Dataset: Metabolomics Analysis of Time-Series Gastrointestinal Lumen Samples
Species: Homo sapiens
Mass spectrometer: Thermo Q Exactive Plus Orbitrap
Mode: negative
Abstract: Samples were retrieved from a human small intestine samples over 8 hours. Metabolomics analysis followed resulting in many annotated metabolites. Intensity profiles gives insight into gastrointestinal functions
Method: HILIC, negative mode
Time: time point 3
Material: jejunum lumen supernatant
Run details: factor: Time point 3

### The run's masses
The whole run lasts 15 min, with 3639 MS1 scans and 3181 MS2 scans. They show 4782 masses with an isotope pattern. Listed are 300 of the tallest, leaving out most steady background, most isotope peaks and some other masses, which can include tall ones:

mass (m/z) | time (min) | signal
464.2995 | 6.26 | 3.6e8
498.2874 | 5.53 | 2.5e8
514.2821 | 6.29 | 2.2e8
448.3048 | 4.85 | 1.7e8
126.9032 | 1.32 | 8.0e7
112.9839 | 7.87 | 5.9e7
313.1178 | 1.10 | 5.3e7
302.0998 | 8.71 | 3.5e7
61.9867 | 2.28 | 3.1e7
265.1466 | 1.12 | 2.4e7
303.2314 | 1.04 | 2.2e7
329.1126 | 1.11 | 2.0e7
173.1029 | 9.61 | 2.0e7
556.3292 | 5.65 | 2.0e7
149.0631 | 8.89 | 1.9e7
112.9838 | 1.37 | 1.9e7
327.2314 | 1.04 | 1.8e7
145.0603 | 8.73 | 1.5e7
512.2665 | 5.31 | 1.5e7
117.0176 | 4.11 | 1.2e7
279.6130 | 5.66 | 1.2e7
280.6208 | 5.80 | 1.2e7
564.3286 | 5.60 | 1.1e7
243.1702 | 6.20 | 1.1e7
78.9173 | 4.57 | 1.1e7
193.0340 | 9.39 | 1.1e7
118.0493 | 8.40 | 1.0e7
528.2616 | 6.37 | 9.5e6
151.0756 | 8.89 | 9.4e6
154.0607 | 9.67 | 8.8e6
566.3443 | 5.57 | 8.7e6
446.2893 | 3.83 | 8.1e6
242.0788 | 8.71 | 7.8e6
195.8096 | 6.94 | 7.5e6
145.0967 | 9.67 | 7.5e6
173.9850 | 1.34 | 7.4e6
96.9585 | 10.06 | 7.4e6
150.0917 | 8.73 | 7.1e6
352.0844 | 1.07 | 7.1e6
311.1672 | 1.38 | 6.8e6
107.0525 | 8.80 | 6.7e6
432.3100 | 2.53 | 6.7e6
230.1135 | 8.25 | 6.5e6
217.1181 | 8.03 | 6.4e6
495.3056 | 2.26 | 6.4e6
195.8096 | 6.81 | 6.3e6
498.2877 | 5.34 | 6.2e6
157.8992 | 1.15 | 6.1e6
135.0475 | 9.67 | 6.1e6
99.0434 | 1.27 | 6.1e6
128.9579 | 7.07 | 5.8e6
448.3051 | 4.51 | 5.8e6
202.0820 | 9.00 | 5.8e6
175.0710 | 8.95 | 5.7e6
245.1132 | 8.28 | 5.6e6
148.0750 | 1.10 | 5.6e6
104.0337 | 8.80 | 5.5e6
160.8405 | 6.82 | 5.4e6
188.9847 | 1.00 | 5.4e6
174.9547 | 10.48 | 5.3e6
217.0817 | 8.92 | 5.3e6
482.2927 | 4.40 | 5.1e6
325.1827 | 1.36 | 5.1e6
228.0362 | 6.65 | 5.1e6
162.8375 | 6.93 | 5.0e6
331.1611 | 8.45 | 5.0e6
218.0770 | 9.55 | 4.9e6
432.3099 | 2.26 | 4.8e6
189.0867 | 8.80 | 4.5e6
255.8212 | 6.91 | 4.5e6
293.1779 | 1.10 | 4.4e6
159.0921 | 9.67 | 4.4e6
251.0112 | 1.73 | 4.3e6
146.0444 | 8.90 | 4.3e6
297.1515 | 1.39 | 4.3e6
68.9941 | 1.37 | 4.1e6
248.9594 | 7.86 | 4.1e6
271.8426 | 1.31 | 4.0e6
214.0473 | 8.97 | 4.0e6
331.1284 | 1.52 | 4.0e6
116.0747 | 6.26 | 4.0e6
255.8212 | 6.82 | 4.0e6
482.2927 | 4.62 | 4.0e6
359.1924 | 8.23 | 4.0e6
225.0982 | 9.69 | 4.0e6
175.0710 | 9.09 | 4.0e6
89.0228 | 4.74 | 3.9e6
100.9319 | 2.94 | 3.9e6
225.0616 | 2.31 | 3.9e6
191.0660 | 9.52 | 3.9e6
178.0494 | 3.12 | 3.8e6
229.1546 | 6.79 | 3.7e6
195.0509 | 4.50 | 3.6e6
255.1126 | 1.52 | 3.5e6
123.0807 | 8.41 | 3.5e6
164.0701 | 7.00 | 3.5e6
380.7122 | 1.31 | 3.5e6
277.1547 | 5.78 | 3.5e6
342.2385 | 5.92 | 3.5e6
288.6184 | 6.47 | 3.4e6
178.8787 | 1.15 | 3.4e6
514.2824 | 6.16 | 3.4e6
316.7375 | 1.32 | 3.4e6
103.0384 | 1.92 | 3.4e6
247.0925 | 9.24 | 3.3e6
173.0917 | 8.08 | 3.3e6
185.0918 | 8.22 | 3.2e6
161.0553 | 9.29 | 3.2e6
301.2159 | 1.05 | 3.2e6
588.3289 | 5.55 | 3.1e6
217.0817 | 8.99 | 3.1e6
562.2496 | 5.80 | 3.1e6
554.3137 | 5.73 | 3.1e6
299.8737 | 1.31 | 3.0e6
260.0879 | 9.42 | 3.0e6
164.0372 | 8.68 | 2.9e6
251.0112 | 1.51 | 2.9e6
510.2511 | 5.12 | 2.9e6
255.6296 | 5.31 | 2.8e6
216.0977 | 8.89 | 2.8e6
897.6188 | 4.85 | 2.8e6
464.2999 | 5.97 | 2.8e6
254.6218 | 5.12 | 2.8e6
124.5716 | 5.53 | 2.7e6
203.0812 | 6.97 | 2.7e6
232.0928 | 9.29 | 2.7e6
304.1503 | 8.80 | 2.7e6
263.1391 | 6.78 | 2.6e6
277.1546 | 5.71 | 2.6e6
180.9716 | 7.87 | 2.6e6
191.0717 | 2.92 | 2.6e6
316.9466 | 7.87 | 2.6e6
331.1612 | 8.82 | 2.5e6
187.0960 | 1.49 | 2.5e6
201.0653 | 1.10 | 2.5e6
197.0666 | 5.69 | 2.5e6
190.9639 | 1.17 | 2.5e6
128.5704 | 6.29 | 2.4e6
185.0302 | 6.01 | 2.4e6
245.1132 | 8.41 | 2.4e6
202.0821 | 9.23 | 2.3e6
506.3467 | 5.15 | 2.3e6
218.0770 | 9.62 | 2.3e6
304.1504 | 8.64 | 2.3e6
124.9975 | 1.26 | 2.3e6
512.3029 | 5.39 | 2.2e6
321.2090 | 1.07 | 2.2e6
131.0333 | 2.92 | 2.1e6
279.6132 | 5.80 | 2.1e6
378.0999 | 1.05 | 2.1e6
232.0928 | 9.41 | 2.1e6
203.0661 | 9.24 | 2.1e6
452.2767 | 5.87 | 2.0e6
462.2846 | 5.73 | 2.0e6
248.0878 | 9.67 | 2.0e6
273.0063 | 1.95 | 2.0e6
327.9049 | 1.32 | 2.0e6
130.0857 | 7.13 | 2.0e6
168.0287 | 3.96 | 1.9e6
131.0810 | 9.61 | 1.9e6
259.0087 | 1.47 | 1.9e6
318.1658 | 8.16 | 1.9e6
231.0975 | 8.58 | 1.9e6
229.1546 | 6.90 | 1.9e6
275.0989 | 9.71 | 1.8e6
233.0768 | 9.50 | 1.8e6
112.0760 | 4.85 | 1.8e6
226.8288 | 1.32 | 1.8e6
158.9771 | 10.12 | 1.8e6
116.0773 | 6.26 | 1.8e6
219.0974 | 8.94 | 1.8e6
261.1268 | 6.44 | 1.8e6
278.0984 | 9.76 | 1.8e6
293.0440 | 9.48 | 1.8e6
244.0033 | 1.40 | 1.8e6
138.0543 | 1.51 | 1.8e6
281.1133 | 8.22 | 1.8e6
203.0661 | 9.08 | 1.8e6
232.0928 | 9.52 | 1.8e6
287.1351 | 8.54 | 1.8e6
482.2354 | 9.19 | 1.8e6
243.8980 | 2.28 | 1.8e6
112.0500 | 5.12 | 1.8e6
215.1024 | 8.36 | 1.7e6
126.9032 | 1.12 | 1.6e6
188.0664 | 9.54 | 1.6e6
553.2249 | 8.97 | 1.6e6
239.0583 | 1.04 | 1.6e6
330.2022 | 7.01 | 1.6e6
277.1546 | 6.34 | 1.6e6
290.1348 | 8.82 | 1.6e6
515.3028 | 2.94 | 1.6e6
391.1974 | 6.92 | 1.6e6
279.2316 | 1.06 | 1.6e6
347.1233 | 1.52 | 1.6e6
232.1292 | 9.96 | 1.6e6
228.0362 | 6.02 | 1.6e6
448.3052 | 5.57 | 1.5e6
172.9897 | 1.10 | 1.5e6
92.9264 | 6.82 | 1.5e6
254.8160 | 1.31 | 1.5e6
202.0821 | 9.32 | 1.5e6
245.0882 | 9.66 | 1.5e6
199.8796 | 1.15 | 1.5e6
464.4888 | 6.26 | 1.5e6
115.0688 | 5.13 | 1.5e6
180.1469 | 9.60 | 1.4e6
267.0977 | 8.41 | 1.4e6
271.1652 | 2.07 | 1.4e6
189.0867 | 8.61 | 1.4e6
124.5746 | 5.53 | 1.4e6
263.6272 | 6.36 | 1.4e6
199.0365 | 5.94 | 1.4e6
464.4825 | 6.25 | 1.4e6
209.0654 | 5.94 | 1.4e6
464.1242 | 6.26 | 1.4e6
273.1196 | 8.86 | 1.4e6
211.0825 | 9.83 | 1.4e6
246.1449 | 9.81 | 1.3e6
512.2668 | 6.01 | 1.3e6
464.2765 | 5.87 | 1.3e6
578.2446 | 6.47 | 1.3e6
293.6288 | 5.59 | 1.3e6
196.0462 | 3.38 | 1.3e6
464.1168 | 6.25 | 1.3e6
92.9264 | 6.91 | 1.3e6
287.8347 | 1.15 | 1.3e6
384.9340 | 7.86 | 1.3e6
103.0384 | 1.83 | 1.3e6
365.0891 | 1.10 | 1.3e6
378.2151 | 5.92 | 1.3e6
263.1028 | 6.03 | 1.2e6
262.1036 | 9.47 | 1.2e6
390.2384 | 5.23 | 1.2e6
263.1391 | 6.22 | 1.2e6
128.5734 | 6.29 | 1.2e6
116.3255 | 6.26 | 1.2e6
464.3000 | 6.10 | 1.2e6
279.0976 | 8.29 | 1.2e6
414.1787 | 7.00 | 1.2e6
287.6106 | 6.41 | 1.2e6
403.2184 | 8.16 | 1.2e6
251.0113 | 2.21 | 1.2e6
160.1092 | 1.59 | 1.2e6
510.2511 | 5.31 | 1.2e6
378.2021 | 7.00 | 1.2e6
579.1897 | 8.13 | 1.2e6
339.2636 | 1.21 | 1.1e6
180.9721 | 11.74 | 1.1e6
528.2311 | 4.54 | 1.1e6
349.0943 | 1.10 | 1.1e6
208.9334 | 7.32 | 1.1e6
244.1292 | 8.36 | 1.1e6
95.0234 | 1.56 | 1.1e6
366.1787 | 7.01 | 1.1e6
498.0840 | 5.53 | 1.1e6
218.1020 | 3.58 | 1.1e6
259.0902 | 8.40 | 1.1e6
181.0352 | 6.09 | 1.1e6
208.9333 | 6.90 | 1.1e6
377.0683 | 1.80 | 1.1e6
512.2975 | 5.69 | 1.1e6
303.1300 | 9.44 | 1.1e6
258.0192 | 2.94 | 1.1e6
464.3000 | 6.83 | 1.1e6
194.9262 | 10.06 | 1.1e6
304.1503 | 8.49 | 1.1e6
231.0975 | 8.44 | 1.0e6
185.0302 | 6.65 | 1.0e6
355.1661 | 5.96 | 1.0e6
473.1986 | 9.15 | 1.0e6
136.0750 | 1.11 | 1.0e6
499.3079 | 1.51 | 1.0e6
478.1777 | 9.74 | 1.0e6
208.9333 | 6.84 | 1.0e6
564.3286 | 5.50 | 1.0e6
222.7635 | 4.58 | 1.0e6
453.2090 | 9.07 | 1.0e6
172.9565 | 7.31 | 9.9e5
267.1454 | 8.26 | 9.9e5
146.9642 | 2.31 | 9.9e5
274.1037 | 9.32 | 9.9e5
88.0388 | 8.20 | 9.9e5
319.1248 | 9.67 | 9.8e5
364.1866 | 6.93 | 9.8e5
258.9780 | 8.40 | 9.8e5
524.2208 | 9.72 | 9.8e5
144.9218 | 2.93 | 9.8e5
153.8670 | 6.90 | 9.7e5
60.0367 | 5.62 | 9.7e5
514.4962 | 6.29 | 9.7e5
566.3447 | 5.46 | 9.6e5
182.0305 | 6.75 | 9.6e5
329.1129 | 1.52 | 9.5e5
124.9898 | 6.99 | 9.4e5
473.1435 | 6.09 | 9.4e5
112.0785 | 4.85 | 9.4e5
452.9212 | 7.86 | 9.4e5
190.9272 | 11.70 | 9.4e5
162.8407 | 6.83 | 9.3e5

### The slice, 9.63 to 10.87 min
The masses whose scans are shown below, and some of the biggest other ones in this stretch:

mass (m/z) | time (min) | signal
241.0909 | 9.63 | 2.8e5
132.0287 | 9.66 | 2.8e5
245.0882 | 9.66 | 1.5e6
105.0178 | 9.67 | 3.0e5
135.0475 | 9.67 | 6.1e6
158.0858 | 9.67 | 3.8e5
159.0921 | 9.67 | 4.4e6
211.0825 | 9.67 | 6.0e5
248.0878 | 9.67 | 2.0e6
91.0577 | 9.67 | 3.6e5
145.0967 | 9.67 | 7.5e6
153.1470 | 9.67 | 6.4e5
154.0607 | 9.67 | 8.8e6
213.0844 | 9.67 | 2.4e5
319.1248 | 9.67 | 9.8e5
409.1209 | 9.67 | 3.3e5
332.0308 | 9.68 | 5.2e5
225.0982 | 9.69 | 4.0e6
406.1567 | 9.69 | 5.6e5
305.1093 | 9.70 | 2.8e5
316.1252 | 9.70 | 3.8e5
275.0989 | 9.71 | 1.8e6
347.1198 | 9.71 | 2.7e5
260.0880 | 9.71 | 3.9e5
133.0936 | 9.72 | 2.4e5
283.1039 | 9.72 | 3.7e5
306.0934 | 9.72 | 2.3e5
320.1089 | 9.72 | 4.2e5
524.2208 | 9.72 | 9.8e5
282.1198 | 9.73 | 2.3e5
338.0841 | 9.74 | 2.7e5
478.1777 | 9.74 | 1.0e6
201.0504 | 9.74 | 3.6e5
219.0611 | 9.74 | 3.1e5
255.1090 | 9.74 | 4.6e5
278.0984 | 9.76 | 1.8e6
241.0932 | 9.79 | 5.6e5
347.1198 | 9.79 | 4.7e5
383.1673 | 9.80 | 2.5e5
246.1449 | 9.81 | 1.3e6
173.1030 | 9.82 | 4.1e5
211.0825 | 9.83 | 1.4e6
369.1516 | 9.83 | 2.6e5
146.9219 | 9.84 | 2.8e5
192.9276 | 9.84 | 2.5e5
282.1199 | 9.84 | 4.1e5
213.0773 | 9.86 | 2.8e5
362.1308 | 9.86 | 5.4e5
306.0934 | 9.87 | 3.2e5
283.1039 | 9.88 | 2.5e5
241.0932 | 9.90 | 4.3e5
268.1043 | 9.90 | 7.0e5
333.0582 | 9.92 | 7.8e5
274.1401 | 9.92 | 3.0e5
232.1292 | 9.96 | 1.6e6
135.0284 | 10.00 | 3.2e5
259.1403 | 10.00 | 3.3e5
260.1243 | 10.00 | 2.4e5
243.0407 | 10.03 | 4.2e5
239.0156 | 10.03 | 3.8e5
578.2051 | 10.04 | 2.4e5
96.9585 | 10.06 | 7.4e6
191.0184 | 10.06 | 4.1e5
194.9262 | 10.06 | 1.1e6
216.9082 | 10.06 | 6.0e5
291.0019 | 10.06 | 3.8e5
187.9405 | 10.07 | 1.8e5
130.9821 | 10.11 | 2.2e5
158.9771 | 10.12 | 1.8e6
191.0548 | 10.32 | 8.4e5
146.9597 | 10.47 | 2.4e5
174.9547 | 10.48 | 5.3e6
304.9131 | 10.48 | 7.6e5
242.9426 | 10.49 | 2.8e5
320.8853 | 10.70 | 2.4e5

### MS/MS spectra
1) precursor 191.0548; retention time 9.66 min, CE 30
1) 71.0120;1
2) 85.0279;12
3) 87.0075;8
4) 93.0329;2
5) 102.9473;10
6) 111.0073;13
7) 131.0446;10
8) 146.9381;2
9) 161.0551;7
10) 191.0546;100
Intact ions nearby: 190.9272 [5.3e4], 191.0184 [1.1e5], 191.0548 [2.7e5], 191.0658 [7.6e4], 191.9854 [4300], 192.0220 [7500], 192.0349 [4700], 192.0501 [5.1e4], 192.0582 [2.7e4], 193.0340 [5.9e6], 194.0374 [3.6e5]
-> [M-H]- of C7H12O6; probably Quinic acid, O=C(O)C1(O)CC(O)C(O)C(O)C1 or a near isomer. (p = 0.75). Class: Organooxygen compounds.
Fragment ions:
71.0120: C3H3O2-
85.0279: C4H5O2-
87.0075: C3H3O3-
93.0329: C6H5O-
111.0073: C5H3O3-
191.0546: C7H11O6- precursor
Structure candidates for C7H12O6 [M-H]-, most likely first:
Quinic acid, O=C(O)C1(O)CC(O)C(O)C(O)C1 (40%)
2,4,5-trihydroxy-6-methyloxane-2-carboxylic acid, CC1OC(O)(C(=O)O)CC(O)C1O (5%)
something else (55%)

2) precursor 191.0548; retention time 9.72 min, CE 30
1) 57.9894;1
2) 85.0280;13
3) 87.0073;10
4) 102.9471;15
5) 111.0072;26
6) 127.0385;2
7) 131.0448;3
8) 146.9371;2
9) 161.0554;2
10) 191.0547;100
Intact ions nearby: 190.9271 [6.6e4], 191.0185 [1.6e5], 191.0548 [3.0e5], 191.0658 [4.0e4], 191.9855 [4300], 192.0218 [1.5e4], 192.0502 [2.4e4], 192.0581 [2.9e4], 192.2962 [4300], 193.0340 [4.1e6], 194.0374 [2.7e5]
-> [M-H]- of C7H12O6; probably Quinic acid, O=C(O)C1(O)CC(O)C(O)C(O)C1 or a near isomer. (p = 0.78). Class: Organooxygen compounds.
Fragment ions:
85.0280: C4H5O2-
87.0073: C3H3O3-
111.0072: C5H3O3-
127.0385: C6H7O3-
191.0547: C7H11O6- precursor
Structure candidates for C7H12O6 [M-H]-, most likely first:
Quinic acid, O=C(O)C1(O)CC(O)C(O)C(O)C1 (41%)
2,4,5-trihydroxy-6-methyloxane-2-carboxylic acid, CC1OC(O)(C(=O)O)CC(O)C1O (5%)
something else (54%)

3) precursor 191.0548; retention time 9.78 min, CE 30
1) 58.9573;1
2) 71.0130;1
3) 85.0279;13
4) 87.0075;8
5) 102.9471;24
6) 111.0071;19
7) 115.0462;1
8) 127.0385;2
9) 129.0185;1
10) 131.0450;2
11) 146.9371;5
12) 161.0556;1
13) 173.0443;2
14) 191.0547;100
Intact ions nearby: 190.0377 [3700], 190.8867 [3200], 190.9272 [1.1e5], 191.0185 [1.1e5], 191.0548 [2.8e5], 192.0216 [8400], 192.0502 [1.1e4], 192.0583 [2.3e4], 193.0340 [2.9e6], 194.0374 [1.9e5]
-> The ion is C7H11O6-. (p = 1.00). Class: Organooxygen compounds.
Fragment ions:
71.0130: C3H3O2-
85.0279: C4H5O2-
87.0075: C3H3O3-
111.0071: C5H3O3-
127.0385: C6H7O3-
129.0185: C5H5O4-
173.0443: C7H9O5-
191.0547: C7H11O6- precursor

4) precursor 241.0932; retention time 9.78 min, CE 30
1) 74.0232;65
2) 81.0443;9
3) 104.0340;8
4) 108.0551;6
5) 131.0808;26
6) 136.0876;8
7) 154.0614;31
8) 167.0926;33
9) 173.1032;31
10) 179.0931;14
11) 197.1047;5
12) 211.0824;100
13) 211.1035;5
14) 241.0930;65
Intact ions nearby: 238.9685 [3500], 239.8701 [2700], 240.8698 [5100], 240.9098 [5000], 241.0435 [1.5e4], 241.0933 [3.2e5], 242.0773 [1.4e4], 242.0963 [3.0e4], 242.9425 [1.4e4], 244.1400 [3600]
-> [M-H]- of C9H14N4O4; probably Histidylserine, NC(Cc1c[nH]cn1)C(=O)NC(CO)C(=O)O or a near isomer. (p = 0.88). Class: Carboxylic acids and derivatives.
Fragment ions:
74.0232: C2H4NO2-
81.0443: C4H5N2-
104.0340: C3H6NO3-
108.0551: C5H6N3-
131.0808: C5H11N2O2-
136.0876: C7H10N3-
154.0614: C6H8N3O2-
167.0926: C7H11N4O-
179.0931: C8H11N4O-
211.0824: C8H11N4O3-
241.0930: C9H13N4O4- precursor
Structure candidates for C9H14N4O4 [M-H]-, most likely first:
Histidylserine, NC(Cc1c[nH]cn1)C(=O)NC(CO)C(=O)O (49%)
something else (51%)

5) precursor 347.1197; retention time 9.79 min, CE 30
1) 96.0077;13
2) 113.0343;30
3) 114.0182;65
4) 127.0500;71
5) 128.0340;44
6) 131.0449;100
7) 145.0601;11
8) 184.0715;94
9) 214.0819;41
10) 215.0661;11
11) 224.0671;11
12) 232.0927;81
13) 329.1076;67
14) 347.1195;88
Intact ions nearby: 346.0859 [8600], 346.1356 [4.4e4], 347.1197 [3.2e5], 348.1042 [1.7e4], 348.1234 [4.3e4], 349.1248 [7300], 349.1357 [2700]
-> Tentative composition C12H19N4O8-. (p = 0.63).
Fragment ions:
96.0077: C4H2NO2-
113.0343: C4H5N2O2-
114.0182: C4H4NO3-
127.0500: C5H7N2O2-
128.0340: C5H6NO3-
131.0449: C4H7N2O3-
145.0601: C5H9N2O3-
184.0715: C7H10N3O3-
214.0819: C8H12N3O4-
215.0661: C8H11N2O5-
329.1076: C12H17N4O7-
347.1195: C12H19N4O8- precursor
Structure candidates for C12H20N4O8 [M-H]-, most likely first:
Asp-Gln-Ser, NC(=O)CCC(NC(=O)C(N)CC(=O)O)C(=O)NC(CO)C(=O)O (13%)
Ser-Glu-Asn, NC(=O)CC(NC(=O)C(CCC(=O)O)NC(=O)C(N)CO)C(=O)O (9%)
Asp-Asn-Thr, CC(O)C(NC(=O)C(CC(N)=O)NC(=O)C(N)CC(=O)O)C(=O)O (8%)
Glu-Ser-Asn, NC(=O)CC(NC(=O)C(CO)NC(=O)C(N)CCC(=O)O)C(=O)O (5%)
Asp-Ser-Gln, NC(=O)CCC(NC(=O)C(CO)NC(=O)C(N)CC(=O)O)C(=O)O (4%)
something else (61%)

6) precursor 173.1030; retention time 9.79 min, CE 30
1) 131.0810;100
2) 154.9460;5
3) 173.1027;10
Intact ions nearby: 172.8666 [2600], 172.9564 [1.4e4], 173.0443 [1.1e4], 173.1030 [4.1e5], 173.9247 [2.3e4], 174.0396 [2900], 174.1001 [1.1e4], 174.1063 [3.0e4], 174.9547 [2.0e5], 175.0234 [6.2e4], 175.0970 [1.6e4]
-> [M-H]- of C6H14N4O2: Arginine, NC(N)=NCCCC(N)C(=O)O. (p = 0.92). Class: Carboxylic acids and derivatives.
Fragment ions:
131.0810: C5H11N2O2-
173.1027: C6H13N4O2- precursor
Structure candidates for C6H14N4O2 [M-H]-, most likely first:
Arginine, NC(N)=NCCCC(N)C(=O)O (92%)
something else (8%)

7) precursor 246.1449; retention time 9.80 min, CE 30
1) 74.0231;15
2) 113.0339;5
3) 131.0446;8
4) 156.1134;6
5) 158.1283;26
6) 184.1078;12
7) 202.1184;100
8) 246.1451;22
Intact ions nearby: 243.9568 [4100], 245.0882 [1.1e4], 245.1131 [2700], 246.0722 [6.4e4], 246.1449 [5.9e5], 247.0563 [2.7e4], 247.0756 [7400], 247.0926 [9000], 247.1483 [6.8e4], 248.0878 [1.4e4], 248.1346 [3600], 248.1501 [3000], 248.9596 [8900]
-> [M-H]- of C10H21N3O4; probably Lysyl threonine, CC(O)C(NC(=O)C(N)CCCCN)C(=O)O or a near isomer. (p = 0.72). Class: Carboxylic acids and derivatives.
Fragment ions:
74.0231: C2H4NO2-
113.0339: C4H5N2O2-
131.0446: C4H7N2O3-
156.1134: C7H14N3O-
158.1283: C7H16N3O-
184.1078: C8H14N3O2-
202.1184: C8H16N3O3-
246.1451: C10H20N3O4- precursor

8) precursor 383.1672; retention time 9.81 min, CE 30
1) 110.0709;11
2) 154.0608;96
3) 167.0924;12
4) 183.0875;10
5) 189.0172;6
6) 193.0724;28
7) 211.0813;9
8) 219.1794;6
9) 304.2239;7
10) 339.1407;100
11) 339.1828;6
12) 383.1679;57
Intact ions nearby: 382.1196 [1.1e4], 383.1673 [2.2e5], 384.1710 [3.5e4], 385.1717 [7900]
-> No confident formula. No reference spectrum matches.

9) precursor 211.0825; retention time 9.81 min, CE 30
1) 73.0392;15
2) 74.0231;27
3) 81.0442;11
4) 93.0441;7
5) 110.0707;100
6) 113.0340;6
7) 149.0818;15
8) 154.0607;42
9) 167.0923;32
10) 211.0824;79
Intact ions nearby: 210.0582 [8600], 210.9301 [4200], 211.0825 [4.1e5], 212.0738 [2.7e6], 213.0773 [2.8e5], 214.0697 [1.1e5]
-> [M-H]- of C8H12N4O3; probably Gly-his, NCC(=O)NC(Cc1cnc[nH]1)C(=O)O or a near isomer. (p = 0.77). Class: Carboxylic acids and derivatives.
Fragment ions:
73.0392: C2H5N2O-
74.0231: C2H4NO2-
81.0442: C4H5N2-
93.0441: C5H5N2-
110.0707: C5H8N3-
113.0340: C4H5N2O2-
149.0818: C7H9N4-
154.0607: C6H8N3O2-
167.0923: C7H11N4O-
211.0824: C8H11N4O3- precursor

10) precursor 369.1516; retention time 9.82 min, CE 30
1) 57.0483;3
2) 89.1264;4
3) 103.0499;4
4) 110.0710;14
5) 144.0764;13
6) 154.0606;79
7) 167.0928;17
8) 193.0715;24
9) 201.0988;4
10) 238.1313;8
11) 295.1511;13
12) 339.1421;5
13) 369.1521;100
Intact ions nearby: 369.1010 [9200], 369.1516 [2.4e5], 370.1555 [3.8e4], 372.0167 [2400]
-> C14H21N6O6-; most likely C14H22N6O6 as [M-H]-. No structure assigned. (p = 0.77).
Fragment ions:
103.0499: C3H7N2O2-
110.0710: C5H8N3-
144.0764: C5H10N3O2-
154.0606: C6H8N3O2-
167.0928: C7H11N4O-
193.0715: C8H9N4O2-
369.1521: C14H21N6O6- precursor
Structure candidates for C14H22N6O6 [M-H]-, most likely first:
CC(NC(Cc1c[nH]cn1)C(=O)O)C(NC(=O)C(N)CC(N)=O)C(=O)O (6%)
CC(NC(=O)C(N)CO)C(=O)NCC(=O)NC(Cc1cnc[nH]1)C(=O)O (in silico) (3%)
CC(N)C(=O)NC(CO)C(=O)NCC(=O)NC(Cc1cnc[nH]1)C(=O)O (in silico) (3%)
something else (88%)

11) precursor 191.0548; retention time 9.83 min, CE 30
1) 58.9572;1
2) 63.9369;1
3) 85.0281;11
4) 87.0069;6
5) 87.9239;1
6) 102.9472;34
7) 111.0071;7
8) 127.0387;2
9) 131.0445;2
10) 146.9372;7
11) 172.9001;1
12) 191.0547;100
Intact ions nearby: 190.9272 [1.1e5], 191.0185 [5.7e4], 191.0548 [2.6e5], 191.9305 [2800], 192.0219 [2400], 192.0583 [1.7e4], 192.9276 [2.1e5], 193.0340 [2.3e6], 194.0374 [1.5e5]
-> The ion is C7H11O6-.

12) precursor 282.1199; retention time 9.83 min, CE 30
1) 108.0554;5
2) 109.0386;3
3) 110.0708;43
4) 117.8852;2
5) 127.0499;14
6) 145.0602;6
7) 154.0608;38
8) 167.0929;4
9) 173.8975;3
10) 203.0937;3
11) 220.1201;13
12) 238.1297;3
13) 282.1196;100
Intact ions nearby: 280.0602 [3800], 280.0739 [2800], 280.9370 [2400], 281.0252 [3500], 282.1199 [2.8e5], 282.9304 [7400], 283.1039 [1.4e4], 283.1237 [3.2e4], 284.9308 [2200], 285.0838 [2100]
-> The ion is C11H16N5O4-. (p = 1.00).
Fragment ions:
108.0554: C5H6N3-
109.0386: C5H5N2O-
110.0708: C5H8N3-
127.0499: C5H7N2O2-
145.0602: C5H9N2O3-
154.0608: C6H8N3O2-
167.0929: C7H11N4O-
238.1297: C10H16N5O2-
282.1196: C11H16N5O4- precursor

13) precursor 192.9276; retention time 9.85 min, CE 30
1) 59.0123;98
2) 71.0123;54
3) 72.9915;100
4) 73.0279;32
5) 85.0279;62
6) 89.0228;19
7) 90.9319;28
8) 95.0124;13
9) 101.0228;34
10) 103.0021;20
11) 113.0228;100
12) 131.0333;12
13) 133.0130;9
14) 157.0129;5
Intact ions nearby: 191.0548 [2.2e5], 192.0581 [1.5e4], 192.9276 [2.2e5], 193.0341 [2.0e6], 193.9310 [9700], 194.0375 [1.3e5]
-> No confident formula. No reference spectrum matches. The spectrum may be mixed.

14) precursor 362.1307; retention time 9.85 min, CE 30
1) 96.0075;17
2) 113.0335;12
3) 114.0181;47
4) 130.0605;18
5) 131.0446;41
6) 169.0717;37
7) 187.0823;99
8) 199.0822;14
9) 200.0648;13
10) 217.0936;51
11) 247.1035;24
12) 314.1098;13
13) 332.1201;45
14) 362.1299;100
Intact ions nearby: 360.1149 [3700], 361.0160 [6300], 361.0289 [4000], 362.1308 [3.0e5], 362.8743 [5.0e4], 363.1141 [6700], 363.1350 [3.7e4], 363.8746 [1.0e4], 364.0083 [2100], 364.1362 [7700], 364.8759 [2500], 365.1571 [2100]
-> Precursor loses CH2O to 332.1201. No confident formula. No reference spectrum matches.

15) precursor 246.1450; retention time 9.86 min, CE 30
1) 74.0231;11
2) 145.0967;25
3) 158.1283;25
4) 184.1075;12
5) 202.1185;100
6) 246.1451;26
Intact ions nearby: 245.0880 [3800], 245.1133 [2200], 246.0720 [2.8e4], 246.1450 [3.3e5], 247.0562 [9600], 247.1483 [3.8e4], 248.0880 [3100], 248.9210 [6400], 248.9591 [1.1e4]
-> [M-H]- of C10H21N3O4; probably Lysyl threonine, CC(O)C(NC(=O)C(N)CCCCN)C(=O)O or a near isomer. (p = 0.72). Class: Carboxylic acids and derivatives.
Fragment ions:
74.0231: C2H4NO2-
145.0967: C6H13N2O2-
158.1283: C7H16N3O-
184.1075: C8H14N3O2-
202.1185: C8H16N3O3-
246.1451: C10H20N3O4- precursor

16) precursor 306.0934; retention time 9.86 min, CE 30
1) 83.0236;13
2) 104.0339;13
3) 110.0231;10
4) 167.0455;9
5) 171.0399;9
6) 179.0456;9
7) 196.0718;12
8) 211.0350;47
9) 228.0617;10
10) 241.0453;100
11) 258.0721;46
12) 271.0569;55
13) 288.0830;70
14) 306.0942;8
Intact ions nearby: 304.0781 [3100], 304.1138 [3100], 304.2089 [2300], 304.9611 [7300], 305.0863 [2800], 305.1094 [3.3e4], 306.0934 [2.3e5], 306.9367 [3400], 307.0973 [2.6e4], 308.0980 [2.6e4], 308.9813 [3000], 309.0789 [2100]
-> The ion is C10H16N3O8-. (p = 0.90). Class: Carboxylic acids and derivatives. This ion alone may not settle the call.
Fragment ions:
83.0236: C3H3N2O-
104.0339: C3H6NO3-
110.0231: C5H4NO2-
167.0455: C7H7N2O3-
171.0399: C6H7N2O4-
179.0456: C8H7N2O3-
196.0718: C8H10N3O3-
211.0350: C8H7N2O5-
241.0453: C9H9N2O6-
258.0721: C9H12N3O6-
306.0942: C10H16N3O8- precursor

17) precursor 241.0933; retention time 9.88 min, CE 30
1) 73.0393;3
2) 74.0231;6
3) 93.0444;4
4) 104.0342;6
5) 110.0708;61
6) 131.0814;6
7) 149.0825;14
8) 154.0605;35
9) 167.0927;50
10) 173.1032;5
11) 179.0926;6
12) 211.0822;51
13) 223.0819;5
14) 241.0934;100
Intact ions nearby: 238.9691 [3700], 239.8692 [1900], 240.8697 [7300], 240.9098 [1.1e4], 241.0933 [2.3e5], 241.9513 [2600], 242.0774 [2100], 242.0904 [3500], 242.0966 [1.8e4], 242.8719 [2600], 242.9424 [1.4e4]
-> [M-H]- of C9H14N4O4; probably Ser-His, NC(CO)C(=O)NC(Cc1cnc[nH]1)C(=O)O or a near isomer. (p = 0.83). Class: Carboxylic acids and derivatives.
Fragment ions:
73.0393: C2H5N2O-
74.0231: C2H4NO2-
93.0444: C5H5N2-
104.0342: C3H6NO3-
110.0708: C5H8N3-
131.0814: C5H11N2O2-
149.0825: C7H9N4-
154.0605: C6H8N3O2-
167.0927: C7H11N4O-
179.0926: C8H11N4O-
211.0822: C8H11N4O3-
223.0819: C9H11N4O3-
241.0934: C9H13N4O4- precursor

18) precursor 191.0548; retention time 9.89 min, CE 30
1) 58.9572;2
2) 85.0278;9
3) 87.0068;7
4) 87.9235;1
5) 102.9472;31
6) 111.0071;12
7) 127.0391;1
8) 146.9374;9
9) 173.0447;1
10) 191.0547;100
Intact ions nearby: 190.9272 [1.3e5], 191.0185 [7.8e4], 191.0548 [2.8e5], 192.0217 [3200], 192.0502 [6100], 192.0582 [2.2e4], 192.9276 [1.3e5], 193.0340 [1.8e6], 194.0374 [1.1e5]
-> The ion is C7H11O6-.

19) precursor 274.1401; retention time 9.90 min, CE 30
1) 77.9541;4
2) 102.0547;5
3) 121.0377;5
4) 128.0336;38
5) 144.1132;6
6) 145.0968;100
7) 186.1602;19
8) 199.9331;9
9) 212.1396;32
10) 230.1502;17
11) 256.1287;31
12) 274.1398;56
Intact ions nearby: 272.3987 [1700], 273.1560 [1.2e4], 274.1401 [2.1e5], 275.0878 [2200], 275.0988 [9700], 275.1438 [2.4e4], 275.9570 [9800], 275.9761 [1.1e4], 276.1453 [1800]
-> The ion is C11H20N3O5-. (p = 1.00). Class: Carboxylic acids and derivatives.
Fragment ions:
102.0547: C4H8NO2-
128.0336: C5H6NO3-
144.1132: C6H14N3O-
145.0968: C6H13N2O2-
186.1602: C9H20N3O-
212.1396: C10H18N3O2-
230.1502: C10H20N3O3-
256.1287: C11H18N3O4-
274.1398: C11H20N3O5- precursor

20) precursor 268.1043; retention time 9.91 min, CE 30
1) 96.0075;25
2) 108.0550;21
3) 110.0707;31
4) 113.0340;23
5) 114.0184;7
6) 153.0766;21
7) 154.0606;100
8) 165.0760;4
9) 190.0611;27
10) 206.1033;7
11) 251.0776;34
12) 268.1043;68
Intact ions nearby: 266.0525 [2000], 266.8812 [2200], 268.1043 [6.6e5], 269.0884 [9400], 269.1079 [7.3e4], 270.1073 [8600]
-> Tentatively Asparaginyl-Histidine, NC(=O)CC(N)C(=O)NC(Cc1c[nH]cn1)C(=O)O or a related isomer (C10H15N5O4, [M-H]-). (p = 0.56). Class: Carboxylic acids and derivatives.
Fragment ions:
96.0075: C4H2NO2-
108.0550: C5H6N3-
110.0707: C5H8N3-
113.0340: C4H5N2O2-
114.0184: C4H4NO3-
153.0766: C6H9N4O-
154.0606: C6H8N3O2-
165.0760: C7H9N4O-
190.0611: C9H8N3O2-
206.1033: C9H12N5O-
251.0776: C10H11N4O4-
268.1043: C10H14N5O4- precursor

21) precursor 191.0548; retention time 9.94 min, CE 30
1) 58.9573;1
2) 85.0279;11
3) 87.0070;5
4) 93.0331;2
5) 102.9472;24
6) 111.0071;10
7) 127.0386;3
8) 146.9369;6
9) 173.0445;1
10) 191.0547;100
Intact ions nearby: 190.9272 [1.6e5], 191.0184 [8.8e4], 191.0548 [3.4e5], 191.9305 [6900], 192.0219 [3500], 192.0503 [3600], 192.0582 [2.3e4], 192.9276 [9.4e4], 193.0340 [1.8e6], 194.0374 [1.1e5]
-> The ion is C7H11O6-.

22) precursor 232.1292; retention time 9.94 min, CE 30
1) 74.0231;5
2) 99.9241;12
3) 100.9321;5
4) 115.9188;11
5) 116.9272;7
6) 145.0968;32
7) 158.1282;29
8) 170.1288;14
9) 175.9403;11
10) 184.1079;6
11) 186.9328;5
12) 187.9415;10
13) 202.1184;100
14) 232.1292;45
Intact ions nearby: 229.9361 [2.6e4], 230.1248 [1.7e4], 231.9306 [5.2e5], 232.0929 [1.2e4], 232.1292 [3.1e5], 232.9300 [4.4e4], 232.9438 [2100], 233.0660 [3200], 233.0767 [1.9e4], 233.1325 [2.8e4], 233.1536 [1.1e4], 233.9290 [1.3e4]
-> Tentatively Seryl-lysine, NCCCCC(NC(=O)C(N)CO)C(=O)O or a related isomer (C9H19N3O4, [M-H]-). (p = 0.67) Class: Carboxylic acids and derivatives. The spectrum may be mixed.
Fragment ions:
74.0231: C2H4NO2-
145.0968: C6H13N2O2-
158.1282: C7H16N3O-
170.1288: C8H16N3O-
184.1079: C8H14N3O2-
202.1184: C8H16N3O3-
232.1292: C9H18N3O4- precursor

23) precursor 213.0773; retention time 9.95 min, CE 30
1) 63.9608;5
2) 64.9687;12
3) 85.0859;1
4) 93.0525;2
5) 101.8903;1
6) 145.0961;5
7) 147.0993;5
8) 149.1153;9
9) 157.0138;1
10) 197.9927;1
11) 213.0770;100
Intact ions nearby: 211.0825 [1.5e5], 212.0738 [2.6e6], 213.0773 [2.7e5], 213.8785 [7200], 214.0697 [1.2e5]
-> Precursor loses C4H8 to 157.0138. No confident formula. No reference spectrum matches.

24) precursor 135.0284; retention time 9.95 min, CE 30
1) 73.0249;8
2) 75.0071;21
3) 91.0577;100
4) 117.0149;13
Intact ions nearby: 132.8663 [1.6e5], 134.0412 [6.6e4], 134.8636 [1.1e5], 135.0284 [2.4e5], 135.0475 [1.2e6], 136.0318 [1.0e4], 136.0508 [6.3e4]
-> The ion is C4H7O5-. This scan alone may not settle the call. The spectrum may be mixed.

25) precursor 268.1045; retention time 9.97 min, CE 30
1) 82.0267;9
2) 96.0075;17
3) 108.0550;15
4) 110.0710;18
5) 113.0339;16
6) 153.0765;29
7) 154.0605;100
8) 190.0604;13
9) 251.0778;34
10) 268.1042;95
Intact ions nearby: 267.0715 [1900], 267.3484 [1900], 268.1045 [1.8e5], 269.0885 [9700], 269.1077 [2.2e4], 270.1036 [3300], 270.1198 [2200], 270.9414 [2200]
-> Tentatively Asparaginyl-Histidine, NC(=O)CC(N)C(=O)NC(Cc1c[nH]cn1)C(=O)O or a related isomer (C10H15N5O4, [M-H]-). (p = 0.57). Class: Carboxylic acids and derivatives.
Fragment ions:
96.0075: C4H2NO2-
108.0550: C5H6N3-
110.0710: C5H8N3-
113.0339: C4H5N2O2-
153.0765: C6H9N4O-
154.0605: C6H8N3O2-
190.0604: C9H8N3O2-
251.0778: C10H11N4O4-
268.1042: C10H14N5O4- precursor

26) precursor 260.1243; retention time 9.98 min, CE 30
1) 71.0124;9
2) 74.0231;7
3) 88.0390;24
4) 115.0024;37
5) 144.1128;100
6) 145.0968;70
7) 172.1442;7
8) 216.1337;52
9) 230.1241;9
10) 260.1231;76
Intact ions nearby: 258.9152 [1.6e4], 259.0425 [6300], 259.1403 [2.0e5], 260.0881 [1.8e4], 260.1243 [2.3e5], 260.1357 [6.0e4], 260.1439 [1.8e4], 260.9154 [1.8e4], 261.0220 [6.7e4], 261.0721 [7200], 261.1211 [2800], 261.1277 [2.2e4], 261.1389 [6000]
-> The ion is C10H18N3O5-. (p = 0.99).
Fragment ions:
71.0124: C3H3O2-
74.0231: C2H4NO2-
88.0390: C3H6NO2-
115.0024: C4H3O4-
144.1128: C6H14N3O-
145.0968: C6H13N2O2-
172.1442: C8H18N3O-
216.1337: C9H18N3O3-
260.1231: C10H18N3O5- precursor

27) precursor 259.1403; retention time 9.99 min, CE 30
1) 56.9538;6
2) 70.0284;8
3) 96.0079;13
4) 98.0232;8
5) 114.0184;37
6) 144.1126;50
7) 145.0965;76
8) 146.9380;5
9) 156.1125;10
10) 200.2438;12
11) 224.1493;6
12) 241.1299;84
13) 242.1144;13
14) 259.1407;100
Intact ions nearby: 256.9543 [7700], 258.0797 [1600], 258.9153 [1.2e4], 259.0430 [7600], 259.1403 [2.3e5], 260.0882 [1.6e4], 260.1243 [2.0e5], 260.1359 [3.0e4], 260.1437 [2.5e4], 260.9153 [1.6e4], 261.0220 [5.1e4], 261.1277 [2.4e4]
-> The ion is C10H19N4O4-. (p = 0.99). Class: Carboxylic acids and derivatives.
Fragment ions:
70.0284: C3H4NO-
96.0079: C4H2NO2-
98.0232: C4H4NO2-
114.0184: C4H4NO3-
144.1126: C6H14N3O-
145.0965: C6H13N2O2-
156.1125: C7H14N3O-
241.1299: C10H17N4O3-
259.1407: C10H19N4O4- precursor

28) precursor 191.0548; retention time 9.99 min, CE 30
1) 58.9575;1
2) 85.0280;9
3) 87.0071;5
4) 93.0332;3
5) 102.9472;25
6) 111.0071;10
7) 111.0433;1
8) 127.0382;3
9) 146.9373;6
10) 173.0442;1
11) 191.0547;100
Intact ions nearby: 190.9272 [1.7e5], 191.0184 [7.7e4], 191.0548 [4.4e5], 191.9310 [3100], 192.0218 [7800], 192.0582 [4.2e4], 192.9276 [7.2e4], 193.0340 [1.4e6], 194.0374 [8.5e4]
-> The ion is C7H11O6-.

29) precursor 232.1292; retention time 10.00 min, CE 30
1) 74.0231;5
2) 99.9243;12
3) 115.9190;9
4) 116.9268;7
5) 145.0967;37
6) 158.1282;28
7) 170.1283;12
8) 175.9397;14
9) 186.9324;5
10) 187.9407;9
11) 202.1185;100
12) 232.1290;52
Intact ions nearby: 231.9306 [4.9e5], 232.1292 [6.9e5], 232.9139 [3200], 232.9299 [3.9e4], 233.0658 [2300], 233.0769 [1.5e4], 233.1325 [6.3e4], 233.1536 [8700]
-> Tentatively Seryl-lysine, NCCCCC(NC(=O)C(N)CO)C(=O)O or a related isomer (C9H19N3O4, [M-H]-). (p = 0.68). Class: Carboxylic acids and derivatives.
Fragment ions:
74.0231: C2H4NO2-
145.0967: C6H13N2O2-
158.1282: C7H16N3O-
170.1283: C8H16N3O-
202.1185: C8H16N3O3-
232.1290: C9H18N3O4- precursor

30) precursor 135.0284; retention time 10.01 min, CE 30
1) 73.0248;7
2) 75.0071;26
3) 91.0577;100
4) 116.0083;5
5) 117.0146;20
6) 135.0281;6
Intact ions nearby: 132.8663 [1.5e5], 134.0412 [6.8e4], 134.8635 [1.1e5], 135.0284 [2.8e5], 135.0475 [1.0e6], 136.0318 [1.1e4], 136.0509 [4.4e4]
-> The ion is C4H7O5-. This scan alone may not settle the call. The spectrum may be mixed.

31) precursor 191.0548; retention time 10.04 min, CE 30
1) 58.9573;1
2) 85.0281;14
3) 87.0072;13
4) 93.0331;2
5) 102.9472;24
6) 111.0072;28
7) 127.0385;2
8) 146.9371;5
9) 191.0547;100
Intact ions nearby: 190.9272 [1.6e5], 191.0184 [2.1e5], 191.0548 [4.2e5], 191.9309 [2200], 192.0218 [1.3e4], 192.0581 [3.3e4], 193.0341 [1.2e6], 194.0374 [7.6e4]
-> Likely Quinic acid, O=C(O)C1(O)CC(O)C(O)C(O)C1 (C7H12O6, [M-H]-). (p = 0.88). Class: Organooxygen compounds.
Fragment ions:
85.0281: C4H5O2-
87.0072: C3H3O3-
93.0331: C6H5O-
111.0072: C5H3O3-
127.0385: C6H7O3-
191.0547: C7H11O6- precursor
Structure candidates for C7H12O6 [M-H]-, most likely first:
Quinic acid, O=C(O)C1(O)CC(O)C(O)C(O)C1 (88%)
something else (12%)

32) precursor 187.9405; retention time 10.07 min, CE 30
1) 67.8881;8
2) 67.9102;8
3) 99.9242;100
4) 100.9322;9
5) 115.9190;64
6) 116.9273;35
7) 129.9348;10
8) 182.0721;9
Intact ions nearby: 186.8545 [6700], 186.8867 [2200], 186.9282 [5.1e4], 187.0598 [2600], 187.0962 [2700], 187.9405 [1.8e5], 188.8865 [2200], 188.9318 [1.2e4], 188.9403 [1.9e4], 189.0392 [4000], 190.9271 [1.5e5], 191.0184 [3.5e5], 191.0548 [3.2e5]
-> Likely inorganic or metal-containing ion. (p = 0.80)

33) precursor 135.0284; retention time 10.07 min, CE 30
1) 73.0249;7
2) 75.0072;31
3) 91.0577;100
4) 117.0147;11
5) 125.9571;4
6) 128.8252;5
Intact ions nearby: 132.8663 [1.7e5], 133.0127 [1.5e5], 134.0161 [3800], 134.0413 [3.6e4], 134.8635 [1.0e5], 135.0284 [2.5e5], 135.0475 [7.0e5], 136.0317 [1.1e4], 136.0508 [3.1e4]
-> The ion is C4H7O5-. This scan alone may not settle the call. The spectrum may be mixed.

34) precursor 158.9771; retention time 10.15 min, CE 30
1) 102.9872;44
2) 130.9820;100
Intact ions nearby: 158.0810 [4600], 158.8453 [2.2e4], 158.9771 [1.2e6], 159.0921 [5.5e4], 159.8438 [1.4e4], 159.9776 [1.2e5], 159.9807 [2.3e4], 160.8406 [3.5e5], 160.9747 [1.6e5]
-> Probably not a sample metabolite as such: magnesium adduct ion, MgC3H3O6-. (p = 0.86)

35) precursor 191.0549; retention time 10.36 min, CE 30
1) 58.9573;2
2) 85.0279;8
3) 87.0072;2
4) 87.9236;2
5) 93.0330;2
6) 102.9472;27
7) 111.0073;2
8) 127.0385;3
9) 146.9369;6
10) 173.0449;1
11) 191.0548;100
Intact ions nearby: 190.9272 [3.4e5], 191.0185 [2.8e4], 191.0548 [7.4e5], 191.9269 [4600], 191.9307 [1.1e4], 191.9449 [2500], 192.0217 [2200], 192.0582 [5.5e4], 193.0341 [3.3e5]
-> The ion is C7H11O6-.

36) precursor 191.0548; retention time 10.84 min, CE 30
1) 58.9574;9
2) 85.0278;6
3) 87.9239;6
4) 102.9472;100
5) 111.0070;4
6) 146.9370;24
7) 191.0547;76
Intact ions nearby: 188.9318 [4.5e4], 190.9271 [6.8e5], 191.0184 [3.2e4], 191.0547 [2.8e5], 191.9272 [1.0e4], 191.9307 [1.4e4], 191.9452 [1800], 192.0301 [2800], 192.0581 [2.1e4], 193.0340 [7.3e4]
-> The ion is C7H11O6-. This scan alone may not settle the call. Much of the strong signal is not assigned to this ion. The spectrum may be mixed.

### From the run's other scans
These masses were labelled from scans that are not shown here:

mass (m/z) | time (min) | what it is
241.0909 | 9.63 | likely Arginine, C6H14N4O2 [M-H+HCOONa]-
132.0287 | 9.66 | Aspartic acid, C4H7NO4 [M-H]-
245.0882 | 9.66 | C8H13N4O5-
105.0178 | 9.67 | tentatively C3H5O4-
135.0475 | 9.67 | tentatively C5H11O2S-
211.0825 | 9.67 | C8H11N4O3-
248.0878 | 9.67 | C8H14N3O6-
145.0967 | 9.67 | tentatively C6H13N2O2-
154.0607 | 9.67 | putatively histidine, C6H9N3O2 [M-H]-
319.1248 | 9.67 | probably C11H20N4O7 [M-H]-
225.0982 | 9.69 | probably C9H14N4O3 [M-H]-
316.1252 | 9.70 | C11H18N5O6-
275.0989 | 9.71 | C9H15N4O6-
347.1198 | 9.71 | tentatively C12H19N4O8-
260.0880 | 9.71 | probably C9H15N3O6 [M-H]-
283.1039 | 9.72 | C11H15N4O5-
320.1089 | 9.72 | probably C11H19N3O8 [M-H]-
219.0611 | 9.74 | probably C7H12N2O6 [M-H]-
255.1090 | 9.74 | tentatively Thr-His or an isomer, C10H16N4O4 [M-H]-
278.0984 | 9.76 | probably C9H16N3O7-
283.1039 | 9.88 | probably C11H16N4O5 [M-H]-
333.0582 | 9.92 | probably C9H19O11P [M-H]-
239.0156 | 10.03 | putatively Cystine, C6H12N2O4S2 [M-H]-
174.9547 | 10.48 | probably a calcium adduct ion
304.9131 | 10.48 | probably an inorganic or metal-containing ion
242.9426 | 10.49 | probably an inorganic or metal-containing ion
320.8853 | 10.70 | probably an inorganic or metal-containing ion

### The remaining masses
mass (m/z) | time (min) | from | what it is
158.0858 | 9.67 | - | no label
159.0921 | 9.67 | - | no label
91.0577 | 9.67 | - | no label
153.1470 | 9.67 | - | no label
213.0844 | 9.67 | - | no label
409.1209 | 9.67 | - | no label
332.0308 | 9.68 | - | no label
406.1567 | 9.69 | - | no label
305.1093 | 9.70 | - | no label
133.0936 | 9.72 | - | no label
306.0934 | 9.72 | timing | probably [M+HCOO]- of the molecule that gives 260.0880 (C9H15N3O6)
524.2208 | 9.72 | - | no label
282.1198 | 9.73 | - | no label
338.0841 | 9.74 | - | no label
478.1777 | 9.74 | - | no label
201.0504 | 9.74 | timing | probably [M-H-H2O]- of the molecule that gives 219.0611 (C7H12N2O6)
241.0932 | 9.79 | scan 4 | likely Histidylserine or an isomer, C9H14N4O4 [M-H]-
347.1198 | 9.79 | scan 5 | tentatively C12H19N4O8-
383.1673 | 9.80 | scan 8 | no label
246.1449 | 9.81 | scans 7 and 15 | likely Lysyl threonine or an isomer, C10H21N3O4 [M-H]-
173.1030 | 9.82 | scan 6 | Arginine, C6H14N4O2 [M-H]-
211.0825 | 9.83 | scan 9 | likely Gly-his or an isomer, C8H12N4O3 [M-H]-
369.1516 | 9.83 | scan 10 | probably C14H22N6O6 [M-H]-
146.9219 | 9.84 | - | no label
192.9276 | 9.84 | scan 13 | no label
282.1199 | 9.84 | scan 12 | C11H16N5O4-
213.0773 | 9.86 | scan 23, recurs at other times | no label (perhaps background, or a peak's tail)
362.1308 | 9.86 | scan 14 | no label
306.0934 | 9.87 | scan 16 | probably C10H16N3O8-
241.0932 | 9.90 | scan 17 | likely Ser-His or an isomer, C9H14N4O4 [M-H]-
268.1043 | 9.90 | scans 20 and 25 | tentatively Asparaginyl-Histidine or an isomer, C10H15N5O4 [M-H]-
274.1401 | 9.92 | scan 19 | C11H20N3O5-
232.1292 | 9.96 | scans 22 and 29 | tentatively Seryl-lysine or an isomer, C9H19N3O4 [M-H]- (the spectrum may be mixed)
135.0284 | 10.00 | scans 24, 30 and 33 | probably C4H7O5- (the spectrum may be mixed)
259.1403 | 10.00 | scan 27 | C10H19N4O4-
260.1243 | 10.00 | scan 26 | C10H18N3O5-
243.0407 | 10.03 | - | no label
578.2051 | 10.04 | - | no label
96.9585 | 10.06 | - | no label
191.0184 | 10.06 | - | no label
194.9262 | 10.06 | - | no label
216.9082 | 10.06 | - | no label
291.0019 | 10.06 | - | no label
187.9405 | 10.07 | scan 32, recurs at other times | probably an inorganic or metal-containing ion (perhaps background, or a peak's tail)
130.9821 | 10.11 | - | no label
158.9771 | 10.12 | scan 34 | probably a magnesium adduct ion
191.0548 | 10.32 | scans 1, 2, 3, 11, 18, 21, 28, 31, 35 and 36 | likely Quinic acid or an isomer, C7H12O6 [M-H]-
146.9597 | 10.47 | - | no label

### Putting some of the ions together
- At 9.71 min, 2 masses probably come from one molecule, C9H15N3O6: 260.0880 [M-H]- and 306.0934 [M+HCOO]-.
- At 9.74 min, 2 masses probably come from one molecule, C7H12N2O6: 219.0611 [M-H]- and 201.0504 [M-H-H2O]-.